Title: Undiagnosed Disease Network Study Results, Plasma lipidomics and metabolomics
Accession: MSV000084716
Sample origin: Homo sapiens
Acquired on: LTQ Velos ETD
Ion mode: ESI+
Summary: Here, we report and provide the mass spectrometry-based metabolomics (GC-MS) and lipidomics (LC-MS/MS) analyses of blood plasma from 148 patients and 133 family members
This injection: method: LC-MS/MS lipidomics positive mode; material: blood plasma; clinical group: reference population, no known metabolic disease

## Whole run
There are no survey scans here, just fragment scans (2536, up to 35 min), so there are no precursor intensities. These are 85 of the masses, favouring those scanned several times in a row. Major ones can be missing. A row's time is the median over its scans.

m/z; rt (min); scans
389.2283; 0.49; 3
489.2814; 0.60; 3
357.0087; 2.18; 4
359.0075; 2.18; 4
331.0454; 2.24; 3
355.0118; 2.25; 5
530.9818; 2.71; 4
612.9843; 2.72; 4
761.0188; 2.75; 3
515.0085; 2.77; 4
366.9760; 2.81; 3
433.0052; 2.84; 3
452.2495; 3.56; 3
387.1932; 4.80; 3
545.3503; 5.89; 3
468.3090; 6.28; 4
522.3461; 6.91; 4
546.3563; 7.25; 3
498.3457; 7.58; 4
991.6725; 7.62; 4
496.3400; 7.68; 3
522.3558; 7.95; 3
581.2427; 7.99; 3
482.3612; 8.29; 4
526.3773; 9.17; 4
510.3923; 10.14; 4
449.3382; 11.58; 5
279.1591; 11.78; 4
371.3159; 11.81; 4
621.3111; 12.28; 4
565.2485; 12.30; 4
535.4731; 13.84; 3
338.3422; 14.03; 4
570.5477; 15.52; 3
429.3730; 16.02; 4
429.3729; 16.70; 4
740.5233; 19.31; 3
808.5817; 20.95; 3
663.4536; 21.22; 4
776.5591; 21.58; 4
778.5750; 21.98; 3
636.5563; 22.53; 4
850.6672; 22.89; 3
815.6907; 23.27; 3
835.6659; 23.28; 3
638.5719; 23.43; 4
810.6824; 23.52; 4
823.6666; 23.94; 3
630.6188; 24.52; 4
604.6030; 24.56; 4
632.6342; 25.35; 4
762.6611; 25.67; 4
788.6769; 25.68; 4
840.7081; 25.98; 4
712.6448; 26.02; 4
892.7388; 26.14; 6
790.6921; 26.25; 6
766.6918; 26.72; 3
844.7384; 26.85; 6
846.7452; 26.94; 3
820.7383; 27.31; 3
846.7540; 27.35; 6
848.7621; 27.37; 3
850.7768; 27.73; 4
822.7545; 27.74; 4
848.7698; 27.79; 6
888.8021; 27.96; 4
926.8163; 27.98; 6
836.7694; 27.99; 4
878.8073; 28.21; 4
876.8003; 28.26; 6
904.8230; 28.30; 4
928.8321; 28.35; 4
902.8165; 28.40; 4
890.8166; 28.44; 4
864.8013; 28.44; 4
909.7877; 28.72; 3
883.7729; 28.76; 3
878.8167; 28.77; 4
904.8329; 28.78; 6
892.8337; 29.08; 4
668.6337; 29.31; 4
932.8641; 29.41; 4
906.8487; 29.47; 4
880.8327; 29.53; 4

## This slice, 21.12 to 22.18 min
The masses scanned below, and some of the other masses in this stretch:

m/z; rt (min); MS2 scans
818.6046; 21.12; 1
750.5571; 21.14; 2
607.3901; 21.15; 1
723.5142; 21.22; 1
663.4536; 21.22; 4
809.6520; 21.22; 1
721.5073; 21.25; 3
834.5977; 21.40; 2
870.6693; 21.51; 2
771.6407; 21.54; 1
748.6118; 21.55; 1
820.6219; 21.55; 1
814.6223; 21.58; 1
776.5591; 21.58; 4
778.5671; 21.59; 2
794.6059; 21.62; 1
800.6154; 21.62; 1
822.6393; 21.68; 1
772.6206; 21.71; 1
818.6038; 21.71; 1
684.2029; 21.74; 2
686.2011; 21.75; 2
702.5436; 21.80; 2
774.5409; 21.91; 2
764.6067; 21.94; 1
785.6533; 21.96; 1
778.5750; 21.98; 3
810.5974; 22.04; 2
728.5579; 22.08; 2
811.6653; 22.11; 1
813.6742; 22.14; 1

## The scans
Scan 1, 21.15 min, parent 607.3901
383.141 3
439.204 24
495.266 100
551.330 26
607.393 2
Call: C38H56O4P+; most likely C38H55O4P as [M+H]+. No structure assigned. Confidence 0.88. Likely class: Organic phosphoric acids and derivatives.
Possible structures for C38H55O4P [M+H]+ (probability): CC(C)(C)c1ccc(OP(=O)(Oc2ccc(C(C)(C)C)cc2C(C)(C)C)Oc2ccc(C(C)(C)C)cc2C(C)(C)C)cc1 (in silico) 0.16; (2-tert-butylphenyl) bis(2,4-ditert-butylphenyl) phosphate, CC(C)(C)c1ccc(OP(=O)(Oc2ccccc2C(C)(C)C)Oc2ccc(C(C)(C)C)cc2C(C)(C)C)c(C(C)(C)C)c1 0.04; not listed 0.80
Assigned peaks: 439.204 = C26H32O4P+; 495.266 = C30H40O4P+; 551.330 = C34H48O4P+ loss of C4H8; 607.393 = C38H56O4P+ (precursor)

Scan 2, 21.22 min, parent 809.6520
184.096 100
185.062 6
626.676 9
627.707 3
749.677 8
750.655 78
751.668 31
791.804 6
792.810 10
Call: Probably SM 42:4;O2, C47H89N2O6P, as [M+H]+. This scan alone may not settle the call. Confidence 0.79.
Assigned peaks: 184.096 = C9H14NO3+; 750.655 = C46H89NO4P+ loss of CHNO2

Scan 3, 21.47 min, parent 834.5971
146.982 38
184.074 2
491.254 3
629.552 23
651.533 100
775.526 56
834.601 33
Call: Best ion formula, uncertain: C46H86NNaO8P+. Confidence 0.59. Likely class: Glycerophospholipids.
Assigned peaks: 146.982 = C2H5NaO4P+; 629.552 = C41H73O4+; 775.526 = C43H77NaO8P+ loss of C3H9N; 834.601 = C46H86NNaO8P+ (precursor)

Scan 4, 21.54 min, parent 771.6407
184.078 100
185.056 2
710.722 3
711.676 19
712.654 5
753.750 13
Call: Best ion formula, uncertain: C44H88N2O6P+. This scan alone may not settle the call.

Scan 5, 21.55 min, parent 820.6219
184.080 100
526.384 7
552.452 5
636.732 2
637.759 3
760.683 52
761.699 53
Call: Best ion formula, uncertain: C48H87NO7P+. Some main peaks are unassigned, so the spectrum may be mixed.

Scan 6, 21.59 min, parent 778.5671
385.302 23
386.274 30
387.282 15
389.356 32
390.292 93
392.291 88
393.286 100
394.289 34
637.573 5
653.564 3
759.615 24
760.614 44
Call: Best ion formula, uncertain: C45H79NO7P+. What was isolated is the M+2 isotope of that ion. Confidence 0.51.

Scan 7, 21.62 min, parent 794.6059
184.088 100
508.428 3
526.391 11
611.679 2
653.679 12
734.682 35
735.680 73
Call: Best ion formula, uncertain: C46H85NO7P+. This scan alone may not settle the call.

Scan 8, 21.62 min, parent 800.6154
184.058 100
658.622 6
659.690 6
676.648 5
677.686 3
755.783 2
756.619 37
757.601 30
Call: Best ion formula, uncertain: C45H87NO8P+. This scan alone may not settle the call.

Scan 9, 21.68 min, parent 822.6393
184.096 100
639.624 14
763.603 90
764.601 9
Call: Tentatively the lipid PC O-40:5 (C48H88NO7P, [M+H]+). This scan alone may not settle the call. Confidence 0.52.
Assigned peaks: 184.096 = C9H14NO3+; 763.603 = C46H84O6P+ loss of C2H5NO

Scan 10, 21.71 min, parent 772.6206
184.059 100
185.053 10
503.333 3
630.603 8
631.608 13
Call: Best ion formula, uncertain: C44H87NO7P+. This scan alone may not settle the call.

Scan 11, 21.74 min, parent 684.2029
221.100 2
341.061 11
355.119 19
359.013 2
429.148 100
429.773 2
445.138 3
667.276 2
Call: Reads as siloxane background ion. This scan alone may not settle the call. Confidence 0.93.

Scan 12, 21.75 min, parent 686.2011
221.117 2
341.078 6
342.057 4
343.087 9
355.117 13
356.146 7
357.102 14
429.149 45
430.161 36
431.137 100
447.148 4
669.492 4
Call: Reads as siloxane background ion. This scan alone may not settle the call. Confidence 0.93.

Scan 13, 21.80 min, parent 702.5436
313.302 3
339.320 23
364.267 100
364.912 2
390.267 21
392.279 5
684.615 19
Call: Ion formula C39H77NO7P+; adduct and structure open. This scan alone may not settle the call.

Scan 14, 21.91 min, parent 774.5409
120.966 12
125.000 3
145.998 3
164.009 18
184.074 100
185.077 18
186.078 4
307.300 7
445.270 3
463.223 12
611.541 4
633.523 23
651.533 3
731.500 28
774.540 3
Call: Best ion formula, uncertain: C43H78NNaO7P+. Confidence 0.75. Likely class: Glycerophospholipids. This scan alone may not settle the call.
Assigned peaks: 164.009 = C2H8NNaO4P+; 307.300 = C21H39O+; 463.223 = C23H37NaO6P+; 731.500 = C41H73NaO7P+ loss of C2H5N; 774.540 = C43H78NNaO7P+ (precursor)

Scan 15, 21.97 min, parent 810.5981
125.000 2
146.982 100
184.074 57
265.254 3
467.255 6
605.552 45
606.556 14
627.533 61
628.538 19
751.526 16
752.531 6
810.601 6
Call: Ion formula C44H86NNaO8P+; adduct and structure open. This scan alone may not settle the call. Confidence 0.92.
Assigned peaks: 146.982 = C2H5NaO4P+; 467.255 = C23H41NaO6P+; 605.552 = C39H73O4+; 751.526 = C41H77NaO8P+ loss of C3H9N; 810.601 = C44H86NNaO8P+ (precursor)

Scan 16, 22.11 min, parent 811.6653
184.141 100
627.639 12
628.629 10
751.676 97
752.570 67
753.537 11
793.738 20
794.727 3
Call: Best ion formula, uncertain: C47H92N2O6P+. This scan alone may not settle the call. Some main peaks are unassigned, so the spectrum may be mixed.

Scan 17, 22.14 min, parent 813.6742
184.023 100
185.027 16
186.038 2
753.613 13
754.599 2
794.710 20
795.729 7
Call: Best ion formula, uncertain: C47H92N2O6P+. What was isolated is the M+2 isotope of that ion.

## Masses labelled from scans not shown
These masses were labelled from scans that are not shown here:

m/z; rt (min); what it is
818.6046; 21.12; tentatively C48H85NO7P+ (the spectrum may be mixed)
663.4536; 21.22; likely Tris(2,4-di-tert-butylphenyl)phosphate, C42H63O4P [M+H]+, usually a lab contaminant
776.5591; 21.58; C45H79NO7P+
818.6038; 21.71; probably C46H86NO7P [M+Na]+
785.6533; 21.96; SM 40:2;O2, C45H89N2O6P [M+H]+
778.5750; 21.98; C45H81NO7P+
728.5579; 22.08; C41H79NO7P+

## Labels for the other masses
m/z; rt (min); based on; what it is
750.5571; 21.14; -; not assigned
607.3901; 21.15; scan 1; probably C38H55O4P [M+H]+
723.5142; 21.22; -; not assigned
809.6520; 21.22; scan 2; likely SM 42:4;O2, C47H89N2O6P [M+H]+
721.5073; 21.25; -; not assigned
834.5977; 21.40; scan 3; tentatively C46H86NNaO8P+
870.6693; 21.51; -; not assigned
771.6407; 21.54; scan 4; tentatively C44H88N2O6P+
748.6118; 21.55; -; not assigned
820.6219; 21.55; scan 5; tentatively C48H87NO7P+ (the spectrum may be mixed)
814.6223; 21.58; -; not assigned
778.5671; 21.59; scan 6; perhaps an isotope peak of C45H79NO7P+
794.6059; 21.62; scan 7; tentatively C46H85NO7P+
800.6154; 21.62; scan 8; tentatively C45H87NO8P+
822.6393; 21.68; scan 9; tentatively PC O-40:5, C48H88NO7P [M+H]+
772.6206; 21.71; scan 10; tentatively C44H87NO7P+
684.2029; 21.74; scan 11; probably a siloxane background ion
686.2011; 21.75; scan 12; probably a siloxane background ion
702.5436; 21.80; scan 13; probably C39H77NO7P+
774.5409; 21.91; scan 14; tentatively C43H78NNaO7P+
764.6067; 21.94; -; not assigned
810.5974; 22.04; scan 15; probably C44H86NNaO8P+
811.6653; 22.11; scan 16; tentatively C47H92N2O6P+ (the spectrum may be mixed)
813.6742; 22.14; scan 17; perhaps an isotope peak of C47H92N2O6P+